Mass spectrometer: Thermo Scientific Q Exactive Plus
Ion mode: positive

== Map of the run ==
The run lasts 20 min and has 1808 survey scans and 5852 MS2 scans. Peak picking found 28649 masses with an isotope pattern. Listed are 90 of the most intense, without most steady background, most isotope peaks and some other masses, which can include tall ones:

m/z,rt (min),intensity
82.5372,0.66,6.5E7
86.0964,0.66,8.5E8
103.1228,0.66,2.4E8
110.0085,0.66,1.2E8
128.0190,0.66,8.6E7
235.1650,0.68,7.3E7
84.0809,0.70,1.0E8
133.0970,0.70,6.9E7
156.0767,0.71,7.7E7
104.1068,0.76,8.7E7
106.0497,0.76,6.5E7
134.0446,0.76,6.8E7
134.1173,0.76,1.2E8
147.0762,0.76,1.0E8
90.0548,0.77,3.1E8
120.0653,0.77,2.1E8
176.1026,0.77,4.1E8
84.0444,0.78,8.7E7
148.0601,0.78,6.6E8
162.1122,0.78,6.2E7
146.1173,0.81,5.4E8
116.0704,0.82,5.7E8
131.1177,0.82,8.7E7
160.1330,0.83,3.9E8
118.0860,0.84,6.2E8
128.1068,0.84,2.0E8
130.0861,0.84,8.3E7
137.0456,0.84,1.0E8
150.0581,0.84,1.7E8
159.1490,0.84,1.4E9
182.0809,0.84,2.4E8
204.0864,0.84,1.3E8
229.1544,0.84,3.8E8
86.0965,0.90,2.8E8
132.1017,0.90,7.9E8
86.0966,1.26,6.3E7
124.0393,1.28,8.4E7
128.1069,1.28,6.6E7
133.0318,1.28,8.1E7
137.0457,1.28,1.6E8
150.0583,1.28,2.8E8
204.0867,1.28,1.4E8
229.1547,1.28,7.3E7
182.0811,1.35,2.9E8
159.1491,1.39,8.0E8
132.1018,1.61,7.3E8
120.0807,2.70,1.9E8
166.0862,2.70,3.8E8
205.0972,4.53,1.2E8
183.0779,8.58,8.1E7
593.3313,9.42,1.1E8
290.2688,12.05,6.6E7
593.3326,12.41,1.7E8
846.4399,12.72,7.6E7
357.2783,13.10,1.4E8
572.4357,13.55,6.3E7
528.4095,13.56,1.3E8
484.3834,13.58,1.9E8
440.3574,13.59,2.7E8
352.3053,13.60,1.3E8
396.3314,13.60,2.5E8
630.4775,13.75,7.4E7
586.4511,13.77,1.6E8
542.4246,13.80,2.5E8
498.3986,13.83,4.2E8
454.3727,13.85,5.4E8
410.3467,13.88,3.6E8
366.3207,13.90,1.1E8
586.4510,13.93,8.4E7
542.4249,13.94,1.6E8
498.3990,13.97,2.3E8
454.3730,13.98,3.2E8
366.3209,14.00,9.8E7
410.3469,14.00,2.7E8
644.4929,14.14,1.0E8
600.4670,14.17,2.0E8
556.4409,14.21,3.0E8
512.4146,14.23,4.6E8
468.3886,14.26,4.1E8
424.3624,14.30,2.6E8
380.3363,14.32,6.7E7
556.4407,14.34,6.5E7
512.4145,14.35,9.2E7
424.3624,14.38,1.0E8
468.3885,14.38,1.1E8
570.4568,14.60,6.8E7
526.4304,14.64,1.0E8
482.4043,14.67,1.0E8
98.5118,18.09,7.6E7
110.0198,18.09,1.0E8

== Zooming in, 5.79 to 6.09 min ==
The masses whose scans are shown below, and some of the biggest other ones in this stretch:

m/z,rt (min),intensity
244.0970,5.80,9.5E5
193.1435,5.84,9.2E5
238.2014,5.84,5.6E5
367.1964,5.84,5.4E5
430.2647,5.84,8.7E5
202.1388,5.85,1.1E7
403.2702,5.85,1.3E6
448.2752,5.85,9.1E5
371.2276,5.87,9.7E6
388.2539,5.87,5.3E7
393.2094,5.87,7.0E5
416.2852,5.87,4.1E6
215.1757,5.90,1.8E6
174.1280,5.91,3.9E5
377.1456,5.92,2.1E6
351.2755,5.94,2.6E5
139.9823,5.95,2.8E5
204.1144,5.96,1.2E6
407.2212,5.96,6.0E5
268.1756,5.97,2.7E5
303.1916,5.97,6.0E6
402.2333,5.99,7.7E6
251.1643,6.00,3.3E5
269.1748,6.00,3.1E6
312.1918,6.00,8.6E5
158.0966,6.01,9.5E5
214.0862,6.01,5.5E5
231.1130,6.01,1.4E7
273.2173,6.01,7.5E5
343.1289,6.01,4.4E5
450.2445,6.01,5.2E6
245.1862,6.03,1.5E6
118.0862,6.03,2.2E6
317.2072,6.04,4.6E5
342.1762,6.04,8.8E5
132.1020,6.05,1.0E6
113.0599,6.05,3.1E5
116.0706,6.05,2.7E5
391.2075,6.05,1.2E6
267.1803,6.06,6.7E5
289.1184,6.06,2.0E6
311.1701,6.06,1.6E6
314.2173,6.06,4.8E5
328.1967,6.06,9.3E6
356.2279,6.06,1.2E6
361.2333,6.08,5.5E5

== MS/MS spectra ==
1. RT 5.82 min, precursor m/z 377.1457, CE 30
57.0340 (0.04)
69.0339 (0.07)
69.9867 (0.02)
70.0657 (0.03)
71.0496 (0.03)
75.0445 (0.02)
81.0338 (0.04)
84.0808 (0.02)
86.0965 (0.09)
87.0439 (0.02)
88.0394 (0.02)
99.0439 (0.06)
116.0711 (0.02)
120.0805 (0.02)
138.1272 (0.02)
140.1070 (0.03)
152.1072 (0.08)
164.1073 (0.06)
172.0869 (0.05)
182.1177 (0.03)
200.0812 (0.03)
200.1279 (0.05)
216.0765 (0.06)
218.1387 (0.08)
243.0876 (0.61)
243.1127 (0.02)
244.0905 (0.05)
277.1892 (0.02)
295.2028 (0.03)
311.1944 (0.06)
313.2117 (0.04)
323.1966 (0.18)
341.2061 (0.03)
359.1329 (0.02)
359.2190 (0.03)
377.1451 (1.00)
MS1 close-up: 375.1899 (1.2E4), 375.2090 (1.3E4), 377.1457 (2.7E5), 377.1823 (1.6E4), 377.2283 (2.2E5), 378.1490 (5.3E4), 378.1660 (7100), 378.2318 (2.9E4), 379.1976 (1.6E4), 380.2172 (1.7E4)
Tentatively Riboflavin, Cc1cc2nc3c(=O)[nH]c(=O)nc-3n(CC(O)C(O)C(O)CO)c2cc1C (C17H20N4O6, [M+H]+). Estimated probability 0.56. Likely class: Pteridines and derivatives.
Chance of each structure for C17H20N4O6 [M+H]+:
  Riboflavin, Cc1cc2nc3c(=O)[nH]c(=O)nc-3n(CC(O)C(O)C(O)CO)c2cc1C (0.56)
  Cc1ccc2c(nc3c(=O)[nH]c(=O)nc-3n2CC(O)C(O)C(O)CO)c1C (0.05)
  none of these (0.39)
Annotated peaks:
  57.0340 = C3H5O+
  69.0339 = C4H5O+
  70.0657 = C4H8N+
  71.0496 = C4H7O+
  81.0338 = C5H5O+
  86.0965 = C5H12N+
  99.0439 = C5H7O2+
  140.1070 = C8H14NO+
  152.1072 = C9H14NO+
  164.1073 = C10H14NO+
  172.0869 = C10H10N3+
  182.1177 = C10H16NO2+
  200.0812 = C11H10N3O+
  216.0765 = C11H10N3O2+
  243.0876 = C12H11N4O2+
  377.1451 = C17H21N4O6+ (precursor)

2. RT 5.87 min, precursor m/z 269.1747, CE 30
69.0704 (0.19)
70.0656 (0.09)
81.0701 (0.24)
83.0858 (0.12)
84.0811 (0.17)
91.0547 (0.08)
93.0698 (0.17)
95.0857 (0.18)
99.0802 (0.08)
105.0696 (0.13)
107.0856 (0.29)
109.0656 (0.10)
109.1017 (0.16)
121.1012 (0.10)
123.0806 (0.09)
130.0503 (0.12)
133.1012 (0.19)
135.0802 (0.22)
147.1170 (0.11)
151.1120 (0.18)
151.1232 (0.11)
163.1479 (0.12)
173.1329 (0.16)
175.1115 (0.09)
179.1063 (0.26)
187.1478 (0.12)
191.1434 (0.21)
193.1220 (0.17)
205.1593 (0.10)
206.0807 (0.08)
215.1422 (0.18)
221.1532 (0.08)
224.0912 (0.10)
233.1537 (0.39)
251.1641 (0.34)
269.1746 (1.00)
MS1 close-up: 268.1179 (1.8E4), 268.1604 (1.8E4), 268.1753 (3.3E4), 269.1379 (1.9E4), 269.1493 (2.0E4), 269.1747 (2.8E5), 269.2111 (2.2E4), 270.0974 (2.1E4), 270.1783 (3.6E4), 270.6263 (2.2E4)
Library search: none. No formula scored well. Losses from the precursor: H2O to 251.1641, 2 H2O to 233.1537, 3 H2O to 215.1422, CH2O2 + H2O to 205.1593. Fragments with one fitting formula: 163.1479 C12H19+, 151.1232 C9H15N2+, 151.1120 C10H15O+, 147.1170 C11H15+, 135.0802 C9H11O+, 133.1012 C10H13+, 123.0806 C8H11O+, 121.1012 C9H13+, 109.1017 C8H13+, 107.0856 C8H11+, 105.0696 C8H9+, 99.0802 C6H11O+, 95.0857 C7H11+, 93.0698 C7H9+, 91.0547 C7H7+, 84.0811 C5H10N+, 83.0858 C6H11+, 81.0701 C6H9+, 70.0656 C4H8N+, 69.0704 C5H9+. Commonly read as 91.0547 (benzyl or tropylium), 84.0811 (lysine or pipecolate immonium), 70.0656 (proline immonium), though other structures fit.

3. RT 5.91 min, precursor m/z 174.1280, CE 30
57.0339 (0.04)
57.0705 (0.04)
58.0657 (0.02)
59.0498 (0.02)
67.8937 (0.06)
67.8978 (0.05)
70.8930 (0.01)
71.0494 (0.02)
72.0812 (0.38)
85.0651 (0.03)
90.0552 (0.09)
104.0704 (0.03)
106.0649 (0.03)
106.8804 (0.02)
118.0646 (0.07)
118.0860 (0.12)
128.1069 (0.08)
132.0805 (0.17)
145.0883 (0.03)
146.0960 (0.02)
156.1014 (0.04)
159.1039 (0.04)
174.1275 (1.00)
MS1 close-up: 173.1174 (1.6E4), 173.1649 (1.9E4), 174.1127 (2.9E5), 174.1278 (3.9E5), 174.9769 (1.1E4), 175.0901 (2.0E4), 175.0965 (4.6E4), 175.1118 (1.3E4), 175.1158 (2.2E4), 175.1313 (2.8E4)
Ion C12H16N+, likely [M+H]+ of C12H15N; structure open. Estimated probability 0.74.
Chance of each structure for C12H15N [M+H]+:
  2,2,4-Trimethyl-1,2-dihydroquinoline, CC1=CC(C)(C)Nc2ccccc21 (0.28)
  none of these (0.72)
Annotated peaks:
  57.0705 = C4H9+
  58.0657 = C3H8N+
  72.0812 = C4H10N+
  106.0649 = C7H8N+ (loss of C5H8)
  118.0646 = C8H8N+ (loss of C4H8)
  132.0805 = C9H10N+ (loss of C3H6)
  146.0960 = C10H12N+ (loss of C2H4)
  159.1039 = C11H13N+•
  174.1275 = C12H16N+ (precursor)

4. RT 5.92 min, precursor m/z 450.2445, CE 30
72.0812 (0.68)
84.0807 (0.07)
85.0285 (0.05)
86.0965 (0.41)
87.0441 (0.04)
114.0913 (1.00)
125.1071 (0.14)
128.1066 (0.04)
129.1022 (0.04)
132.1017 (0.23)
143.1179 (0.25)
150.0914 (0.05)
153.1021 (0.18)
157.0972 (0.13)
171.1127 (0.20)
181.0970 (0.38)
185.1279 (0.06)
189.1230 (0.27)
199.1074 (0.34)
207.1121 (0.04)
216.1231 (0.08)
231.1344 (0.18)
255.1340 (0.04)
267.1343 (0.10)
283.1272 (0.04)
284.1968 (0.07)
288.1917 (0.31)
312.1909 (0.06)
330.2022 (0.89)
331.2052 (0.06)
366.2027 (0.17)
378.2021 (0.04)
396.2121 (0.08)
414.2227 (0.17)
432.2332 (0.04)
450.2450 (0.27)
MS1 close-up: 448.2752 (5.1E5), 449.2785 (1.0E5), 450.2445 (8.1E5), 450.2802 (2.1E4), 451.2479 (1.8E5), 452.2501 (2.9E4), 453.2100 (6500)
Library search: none. Formula candidates: C19H36N3O9+ 0.47. Losses from the precursor: 2 H2O to 414.2227, C6H10O5 to 288.1917. Fragments with one fitting formula: 171.1127 C8H15N2O2+, 157.0972 C7H13N2O2+, 153.1021 C8H13N2O+, 143.1179 C7H15N2O+, 132.1017 C6H14NO2+, 125.1071 C7H13N2+, 114.0913 C6H12NO+, 86.0965 C5H12N+, 85.0285 C4H5O2+, 84.0807 C5H10N+, 72.0812 C4H10N+. Commonly read as 86.0965 (leucine or isoleucine immonium), though other structures fit.

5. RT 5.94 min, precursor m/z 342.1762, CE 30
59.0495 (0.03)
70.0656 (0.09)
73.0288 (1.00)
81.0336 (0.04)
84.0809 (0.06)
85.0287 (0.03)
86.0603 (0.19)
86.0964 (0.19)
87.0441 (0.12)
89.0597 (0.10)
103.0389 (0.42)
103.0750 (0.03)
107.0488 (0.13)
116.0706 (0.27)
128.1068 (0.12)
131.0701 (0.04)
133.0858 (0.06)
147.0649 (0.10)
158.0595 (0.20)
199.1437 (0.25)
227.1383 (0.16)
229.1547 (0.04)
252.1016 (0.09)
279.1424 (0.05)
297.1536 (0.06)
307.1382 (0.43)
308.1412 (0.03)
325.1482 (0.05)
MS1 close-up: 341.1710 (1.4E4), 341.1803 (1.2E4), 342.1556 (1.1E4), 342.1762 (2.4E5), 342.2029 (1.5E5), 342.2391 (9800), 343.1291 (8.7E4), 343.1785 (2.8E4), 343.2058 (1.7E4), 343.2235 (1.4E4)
Tentative composition C13H28NO9+. Estimated probability 0.75.
Annotated peaks:
  73.0288 = C3H5O2+
  81.0336 = C5H5O+
  87.0441 = C4H7O2+
  89.0597 = C4H9O2+
  103.0389 = C4H7O3+
  107.0488 = C7H7O+
  133.0858 = C6H13O3+
  147.0649 = C6H11O4+
  158.0595 = C10H8NO+
  297.1536 = C12H25O8+ (loss of CH3NO)
  307.1382 = C13H23O8+ (loss of H2O + NH3)
  325.1482 = C13H25O9+ (loss of NH3)

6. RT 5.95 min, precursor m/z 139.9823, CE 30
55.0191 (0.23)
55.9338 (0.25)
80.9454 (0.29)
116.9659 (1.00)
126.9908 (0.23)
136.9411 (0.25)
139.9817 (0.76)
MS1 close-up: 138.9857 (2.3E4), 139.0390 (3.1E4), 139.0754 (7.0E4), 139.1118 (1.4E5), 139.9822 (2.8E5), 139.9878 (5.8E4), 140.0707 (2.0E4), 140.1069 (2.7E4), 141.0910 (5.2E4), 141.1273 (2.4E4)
Reads as inorganic or metal-containing ion. Estimated probability 0.65.

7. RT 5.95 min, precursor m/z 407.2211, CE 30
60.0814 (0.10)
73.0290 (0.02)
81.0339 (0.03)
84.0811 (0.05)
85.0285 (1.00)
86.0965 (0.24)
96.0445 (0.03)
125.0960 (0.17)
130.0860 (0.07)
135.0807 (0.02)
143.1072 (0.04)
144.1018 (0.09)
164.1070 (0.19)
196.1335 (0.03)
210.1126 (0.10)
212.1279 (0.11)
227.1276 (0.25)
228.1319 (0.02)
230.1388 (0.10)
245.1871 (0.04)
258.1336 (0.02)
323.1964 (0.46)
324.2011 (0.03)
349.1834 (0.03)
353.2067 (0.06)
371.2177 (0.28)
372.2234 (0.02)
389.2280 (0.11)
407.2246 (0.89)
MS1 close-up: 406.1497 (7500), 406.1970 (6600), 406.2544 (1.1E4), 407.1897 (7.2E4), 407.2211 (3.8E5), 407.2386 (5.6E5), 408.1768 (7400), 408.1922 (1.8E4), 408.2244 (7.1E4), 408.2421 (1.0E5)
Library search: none. Formula candidates: C18H35N2O6S+ 0.76. Top candidate: [M+H]+ of C18H34N2O6S. Assuming C18H35N2O6S+: peaks explained: 371.2177 C18H31N2O6+, 353.2067 C18H29N2O5+, 323.1964 C17H27N2O4+, 230.1388 C11H20NO4+, 227.1276 C12H19O4+, 212.1279 C11H18NO3+, 210.1126 C11H16NO3+, 164.1070 C10H14NO+, 144.1018 C7H14NO2+, 143.1072 C8H15O2+, 130.0860 C6H12NO2+, 125.0960 C8H13O+, 86.0965 C5H12N+, 85.0285 C4H5O2+, 84.0811 C5H10N+, 60.0814 C3H10N+. The spectrum may be mixed.

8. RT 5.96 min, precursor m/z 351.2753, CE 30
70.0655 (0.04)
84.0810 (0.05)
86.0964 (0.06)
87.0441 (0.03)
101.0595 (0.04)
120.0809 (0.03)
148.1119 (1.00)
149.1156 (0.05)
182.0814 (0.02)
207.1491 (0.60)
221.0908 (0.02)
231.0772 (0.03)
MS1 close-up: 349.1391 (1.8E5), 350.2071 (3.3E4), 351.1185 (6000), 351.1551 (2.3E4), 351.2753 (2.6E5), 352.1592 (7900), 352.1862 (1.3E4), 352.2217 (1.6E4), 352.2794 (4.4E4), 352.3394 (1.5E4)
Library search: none. Formula candidates: C19H35N4O2+ 0.87. Top candidate: [M+H]+ of C19H34N4O2. Assuming C19H35N4O2+: fragments: 207.1491 C12H19N2O+, 148.1119 C10H14N+, 86.0964 C5H12N+, 84.0810 C5H10N+, 70.0655 C4H8N+.

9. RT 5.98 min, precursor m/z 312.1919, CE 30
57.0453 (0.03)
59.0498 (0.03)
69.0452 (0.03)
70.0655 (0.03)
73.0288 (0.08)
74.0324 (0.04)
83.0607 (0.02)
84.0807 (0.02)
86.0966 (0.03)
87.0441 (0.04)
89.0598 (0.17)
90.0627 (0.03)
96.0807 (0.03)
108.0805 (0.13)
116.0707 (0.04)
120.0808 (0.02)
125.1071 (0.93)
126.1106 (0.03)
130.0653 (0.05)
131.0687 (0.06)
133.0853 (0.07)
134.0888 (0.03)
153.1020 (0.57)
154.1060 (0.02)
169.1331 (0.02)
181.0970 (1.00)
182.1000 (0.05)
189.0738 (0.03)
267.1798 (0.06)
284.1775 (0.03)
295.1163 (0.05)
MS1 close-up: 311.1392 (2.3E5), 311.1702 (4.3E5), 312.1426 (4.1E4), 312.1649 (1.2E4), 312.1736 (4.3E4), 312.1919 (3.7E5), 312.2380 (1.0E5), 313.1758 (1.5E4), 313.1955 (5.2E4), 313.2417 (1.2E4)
Tentatively H-Tyr-Leu-OH, CC(C)CC(NC(=O)C(N)Cc1ccc(O)cc1)C(=O)O or a related isomer (C15H22N2O4, [M+NH4]+). Another ion of the same compound would help confirm this. Estimated probability 0.51.
Annotated peaks:
  73.0288 = C3H5O2+
  87.0441 = C4H7O2+
  108.0805 = C7H10N+
  125.1071 = C7H13N2+
  130.0653 = C9H8N+
  153.1020 = C8H13N2O+
  181.0970 = C9H13N2O2+

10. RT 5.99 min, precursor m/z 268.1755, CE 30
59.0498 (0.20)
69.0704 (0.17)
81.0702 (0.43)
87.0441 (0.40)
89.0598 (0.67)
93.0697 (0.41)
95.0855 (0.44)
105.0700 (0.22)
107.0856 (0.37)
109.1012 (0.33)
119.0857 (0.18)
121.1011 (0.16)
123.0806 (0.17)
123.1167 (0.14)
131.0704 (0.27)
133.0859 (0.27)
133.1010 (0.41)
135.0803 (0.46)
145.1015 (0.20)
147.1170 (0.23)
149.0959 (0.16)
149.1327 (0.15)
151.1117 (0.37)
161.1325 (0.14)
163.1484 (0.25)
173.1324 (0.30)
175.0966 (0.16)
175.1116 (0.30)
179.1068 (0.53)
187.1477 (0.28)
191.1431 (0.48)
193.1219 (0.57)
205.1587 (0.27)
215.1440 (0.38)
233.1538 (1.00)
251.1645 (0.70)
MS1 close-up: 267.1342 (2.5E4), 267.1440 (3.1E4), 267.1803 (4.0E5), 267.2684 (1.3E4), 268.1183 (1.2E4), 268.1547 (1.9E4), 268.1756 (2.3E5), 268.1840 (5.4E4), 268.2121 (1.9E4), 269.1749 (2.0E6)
Tentative composition C11H26NO6+. This spectrum alone may not be enough to confirm it. Estimated probability 0.59.
Annotated peaks:
  59.0498 = C3H7O+
  69.0704 = C5H9+
  81.0702 = C6H9+
  87.0441 = C4H7O2+
  89.0598 = C4H9O2+
  93.0697 = C7H9+
  95.0855 = C7H11+
  105.0700 = C8H9+
  107.0856 = C8H11+
  109.1012 = C8H13+
  119.0857 = C9H11+
  121.1011 = C9H13+
  123.0806 = C8H11O+
  123.1167 = C9H15+
  131.0704 = C6H11O3+
  133.0859 = C6H13O3+
  133.1010 = C10H13+
  135.0803 = C9H11O+
  149.0959 = C10H13O+
  151.1117 = C10H15O+
  175.0966 = C8H15O4+
  179.1068 = C11H15O2+

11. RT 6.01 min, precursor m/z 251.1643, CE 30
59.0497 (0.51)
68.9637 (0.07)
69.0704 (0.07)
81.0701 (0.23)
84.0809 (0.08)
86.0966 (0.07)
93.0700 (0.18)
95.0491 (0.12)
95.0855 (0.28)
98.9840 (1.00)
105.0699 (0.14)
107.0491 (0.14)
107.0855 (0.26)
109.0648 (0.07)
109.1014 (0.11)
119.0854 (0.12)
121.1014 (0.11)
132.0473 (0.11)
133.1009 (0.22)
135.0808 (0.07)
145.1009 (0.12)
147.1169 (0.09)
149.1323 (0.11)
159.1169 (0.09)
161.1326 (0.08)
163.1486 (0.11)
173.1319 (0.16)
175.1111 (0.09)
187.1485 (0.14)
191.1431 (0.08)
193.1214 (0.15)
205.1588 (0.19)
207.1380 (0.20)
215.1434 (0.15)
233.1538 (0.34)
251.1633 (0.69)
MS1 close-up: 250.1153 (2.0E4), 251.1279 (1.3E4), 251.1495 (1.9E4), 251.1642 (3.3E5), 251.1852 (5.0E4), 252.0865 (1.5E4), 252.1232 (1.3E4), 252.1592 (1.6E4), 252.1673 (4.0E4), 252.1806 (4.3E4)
The ion is C15H23O3+. Estimated probability 1.00.
Annotated peaks:
  59.0497 = C3H7O+
  69.0704 = C5H9+
  81.0701 = C6H9+
  93.0700 = C7H9+
  95.0491 = C6H7O+
  95.0855 = C7H11+
  105.0699 = C8H9+
  107.0491 = C7H7O+
  107.0855 = C8H11+
  109.0648 = C7H9O+
  109.1014 = C8H13+
  119.0854 = C9H11+
  121.1014 = C9H13+
  133.1009 = C10H13+
  135.0808 = C9H11O+
  145.1009 = C11H13+
  147.1169 = C11H15+
  149.1323 = C11H17+
  159.1169 = C12H15+ (loss of C3H8O3)
  161.1326 = C12H17+ (loss of C3H6O3)
  163.1486 = C12H19+ (loss of C3H4O3)
  173.1319 = C13H17+ (loss of C2H6O3)
  175.1111 = C12H15O+ (loss of C3H8O2)
  187.1485 = C14H19+ (loss of CH2O2 + H2O)
  191.1431 = C13H19O+ (loss of C2H4O2)
  193.1214 = C12H17O2+ (loss of C3H6O)
  205.1588 = C14H21O+ (loss of CH2O2)
  207.1380 = C13H19O2+ (loss of C2H4O)
  215.1434 = C15H19O+ (loss of 2 H2O)
  233.1538 = C15H21O2+ (loss of H2O)
  251.1633 = C15H23O3+ (precursor)

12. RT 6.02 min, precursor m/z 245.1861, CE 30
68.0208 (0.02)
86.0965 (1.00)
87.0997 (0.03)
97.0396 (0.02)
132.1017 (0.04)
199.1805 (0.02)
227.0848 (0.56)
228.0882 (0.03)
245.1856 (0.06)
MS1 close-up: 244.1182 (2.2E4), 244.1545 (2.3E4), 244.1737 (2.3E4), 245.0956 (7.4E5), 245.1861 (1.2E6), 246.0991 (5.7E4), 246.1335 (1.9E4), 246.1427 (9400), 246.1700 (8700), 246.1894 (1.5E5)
Ion C12H25N2O3+, likely [M+H]+ of C12H24N2O3; structure open. This spectrum alone may not be enough to confirm it. Estimated probability 0.70.
Chance of each structure for C12H24N2O3 [M+H]+:
  Leucylleucine, CC(C)CC(N)C(=O)NC(CC(C)C)C(=O)O (0.28)
  H-Leu-Ile-OH, CCC(C)C(NC(=O)C(N)CC(C)C)C(=O)O (0.03)
  none of these (0.69)
Annotated peaks:
  86.0965 = C5H12N+
  132.1017 = C6H14NO2+
  245.1856 = C12H25N2O3+ (precursor)

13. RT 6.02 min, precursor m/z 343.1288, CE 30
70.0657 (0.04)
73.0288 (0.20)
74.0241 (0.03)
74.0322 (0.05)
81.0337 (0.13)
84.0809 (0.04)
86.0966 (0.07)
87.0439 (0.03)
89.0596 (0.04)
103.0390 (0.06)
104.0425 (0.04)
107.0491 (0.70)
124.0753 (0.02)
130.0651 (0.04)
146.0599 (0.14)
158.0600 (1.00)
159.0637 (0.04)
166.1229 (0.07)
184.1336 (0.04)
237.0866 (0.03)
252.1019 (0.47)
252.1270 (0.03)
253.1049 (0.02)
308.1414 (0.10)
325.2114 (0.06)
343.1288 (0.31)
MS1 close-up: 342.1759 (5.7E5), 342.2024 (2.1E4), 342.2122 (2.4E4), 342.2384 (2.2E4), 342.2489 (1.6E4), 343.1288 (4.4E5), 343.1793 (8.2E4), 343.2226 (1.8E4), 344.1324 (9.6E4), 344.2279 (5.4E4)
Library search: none. Formula candidates: C18H19N2O5+ 0.79. Top candidate: [M+H]+ of C18H18N2O5. Assuming C18H19N2O5+: assigned product ions: 252.1019 C16H14NO2+, 158.0600 C10H8NO+, 146.0599 C9H8NO+, 107.0491 C7H7O+, 103.0390 C4H7O3+, 86.0966 C5H12N+, 81.0337 C5H5O+, 73.0288 C3H5O2+, 70.0657 C4H8N+.

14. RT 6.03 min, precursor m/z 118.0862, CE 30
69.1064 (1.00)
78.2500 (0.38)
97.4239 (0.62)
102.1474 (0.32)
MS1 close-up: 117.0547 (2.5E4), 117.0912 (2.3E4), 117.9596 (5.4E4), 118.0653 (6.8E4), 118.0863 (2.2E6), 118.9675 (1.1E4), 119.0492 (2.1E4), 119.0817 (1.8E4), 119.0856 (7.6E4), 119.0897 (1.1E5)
Tentative composition C5H12NO2+. A better scan would help confirm this. Much of the strong signal is not assigned to this ion.

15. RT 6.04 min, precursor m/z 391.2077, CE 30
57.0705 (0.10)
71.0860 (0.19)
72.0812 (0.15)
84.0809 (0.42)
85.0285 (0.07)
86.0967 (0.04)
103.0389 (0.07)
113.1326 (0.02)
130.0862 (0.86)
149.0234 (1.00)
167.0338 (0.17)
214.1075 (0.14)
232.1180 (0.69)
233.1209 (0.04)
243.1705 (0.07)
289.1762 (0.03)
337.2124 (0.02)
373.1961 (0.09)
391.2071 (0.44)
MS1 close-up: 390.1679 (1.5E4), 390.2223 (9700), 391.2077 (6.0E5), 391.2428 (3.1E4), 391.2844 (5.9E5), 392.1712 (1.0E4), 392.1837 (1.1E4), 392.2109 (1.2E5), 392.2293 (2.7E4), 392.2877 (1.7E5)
Tentative composition C17H31N2O8+. This spectrum alone may not be enough to confirm it. Estimated probability 0.78. The spectrum may be mixed.
Annotated peaks:
  57.0705 = C4H9+
  71.0860 = C5H11+
  72.0812 = C4H10N+
  84.0809 = C5H10N+
  85.0285 = C4H5O2+
  103.0389 = C4H7O3+
  130.0862 = C6H12NO2+
  149.0234 = C8H5O3+
  167.0338 = C8H7O4+
  214.1075 = C10H16NO4+
  232.1180 = C10H18NO5+
  243.1705 = C12H23N2O3+
  373.1961 = C17H29N2O7+ (loss of H2O)
  391.2071 = C17H31N2O8+ (precursor)

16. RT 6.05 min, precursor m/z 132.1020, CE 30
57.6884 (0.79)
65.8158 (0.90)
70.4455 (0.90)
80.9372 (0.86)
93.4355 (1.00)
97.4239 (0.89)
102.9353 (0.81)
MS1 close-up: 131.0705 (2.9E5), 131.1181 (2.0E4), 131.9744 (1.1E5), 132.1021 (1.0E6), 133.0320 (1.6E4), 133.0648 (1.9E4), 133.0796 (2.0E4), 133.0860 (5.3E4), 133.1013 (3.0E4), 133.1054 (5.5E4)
The ion is C6H14NO2+. A better scan would help confirm this. Much of the strong signal is not assigned to this ion.

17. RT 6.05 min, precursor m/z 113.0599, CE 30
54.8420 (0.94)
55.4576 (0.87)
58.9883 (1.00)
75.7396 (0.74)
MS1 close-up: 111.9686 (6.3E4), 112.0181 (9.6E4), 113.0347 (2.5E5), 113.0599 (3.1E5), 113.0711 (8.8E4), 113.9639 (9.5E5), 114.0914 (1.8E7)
The ion is C6H9O2+. May be an in-source fragment. Much of the strong signal is not assigned to this ion. The spectrum may be mixed.

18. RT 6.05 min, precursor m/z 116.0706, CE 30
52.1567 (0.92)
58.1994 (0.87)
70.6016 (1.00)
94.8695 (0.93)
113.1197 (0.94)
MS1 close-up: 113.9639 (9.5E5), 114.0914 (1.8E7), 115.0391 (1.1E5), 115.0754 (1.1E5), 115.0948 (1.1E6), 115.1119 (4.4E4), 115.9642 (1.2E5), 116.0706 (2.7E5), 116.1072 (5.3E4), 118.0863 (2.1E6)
Tentative composition C5H10NO2+. A better scan would help confirm this. Much of the strong signal is not assigned to this ion.

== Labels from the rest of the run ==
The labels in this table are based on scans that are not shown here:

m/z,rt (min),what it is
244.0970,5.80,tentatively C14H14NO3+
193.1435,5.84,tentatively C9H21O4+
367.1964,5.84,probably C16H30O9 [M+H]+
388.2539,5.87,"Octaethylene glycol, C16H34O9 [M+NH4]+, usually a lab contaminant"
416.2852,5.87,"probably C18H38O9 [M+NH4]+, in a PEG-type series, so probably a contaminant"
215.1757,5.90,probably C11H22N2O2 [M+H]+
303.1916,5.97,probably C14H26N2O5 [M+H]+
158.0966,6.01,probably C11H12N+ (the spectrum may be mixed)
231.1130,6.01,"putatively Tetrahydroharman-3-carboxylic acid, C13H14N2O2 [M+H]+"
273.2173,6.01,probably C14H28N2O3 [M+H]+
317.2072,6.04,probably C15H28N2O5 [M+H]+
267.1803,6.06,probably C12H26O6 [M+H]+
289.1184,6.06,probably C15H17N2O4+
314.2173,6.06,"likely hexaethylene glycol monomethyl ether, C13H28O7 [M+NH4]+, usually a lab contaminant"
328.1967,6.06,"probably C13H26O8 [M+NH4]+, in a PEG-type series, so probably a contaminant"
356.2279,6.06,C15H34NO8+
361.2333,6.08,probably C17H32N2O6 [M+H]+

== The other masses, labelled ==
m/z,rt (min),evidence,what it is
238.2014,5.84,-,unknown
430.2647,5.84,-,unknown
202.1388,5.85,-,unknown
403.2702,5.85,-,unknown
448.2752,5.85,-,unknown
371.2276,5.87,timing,"probably [M+H]+ of the molecule that gives 388.2539 (Octaethylene glycol), usually a lab contaminant"
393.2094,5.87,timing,"probably [M+Na]+ of the molecule that gives 388.2539 (Octaethylene glycol), usually a lab contaminant"
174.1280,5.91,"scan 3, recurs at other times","probably C12H15N [M+H]+ (perhaps background, or a peak's tail)"
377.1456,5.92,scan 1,"tentatively Riboflavin, C17H20N4O6 [M+H]+"
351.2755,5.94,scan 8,unknown
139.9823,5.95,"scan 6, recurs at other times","probably an inorganic or metal-containing ion (perhaps background, or a peak's tail)"
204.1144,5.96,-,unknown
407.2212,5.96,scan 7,unknown
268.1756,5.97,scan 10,tentatively C11H26NO6+
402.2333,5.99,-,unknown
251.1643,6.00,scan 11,C15H23O3+
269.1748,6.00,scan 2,unknown
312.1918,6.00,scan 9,"tentatively H-Tyr-Leu-OH or an isomer, C15H22N2O4 [M+NH4]+"
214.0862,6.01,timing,probably [M+H-NH3]+ of the molecule that gives 231.1130 (putatively Tetrahydroharman-3-carboxylic acid)
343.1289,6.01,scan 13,unknown
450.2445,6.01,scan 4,unknown
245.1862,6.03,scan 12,probably C12H24N2O3 [M+H]+
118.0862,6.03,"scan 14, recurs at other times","tentatively C5H12NO2+ (the spectrum may be mixed) (perhaps background, or a peak's tail)"
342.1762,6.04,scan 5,tentatively C13H28NO9+
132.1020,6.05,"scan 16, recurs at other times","probably C6H14NO2+ (the spectrum may be mixed) (perhaps background, or a peak's tail)"
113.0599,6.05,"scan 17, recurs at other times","probably C6H9O2+ (the spectrum may be mixed) (perhaps background, or a peak's tail)"
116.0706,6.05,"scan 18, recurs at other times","tentatively C5H10NO2+ (the spectrum may be mixed) (perhaps background, or a peak's tail)"
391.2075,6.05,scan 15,tentatively C17H31N2O8+ (the spectrum may be mixed)
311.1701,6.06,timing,"probably [M+H]+ of the molecule that gives 328.1967 (C13H26O8), in a PEG-type series, so probably a contaminant"

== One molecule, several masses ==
- At 5.87 min, 3 masses probably come from one molecule, Octaethylene glycol (C16H34O9), usually a lab contaminant: 388.2539 [M+NH4]+, 371.2276 [M+H]+ and 393.2094 [M+Na]+.
- At 6.01 min, 2 masses probably come from one molecule, putatively Tetrahydroharman-3-carboxylic acid (C13H14N2O2): 231.1130 [M+H]+ and 214.0862 [M+H-NH3]+.
- At 6.06 min, 2 masses probably come from one molecule, C13H26O8, in a PEG-type series, so probably a contaminant: 328.1967 [M+NH4]+ and 311.1701 [M+H]+.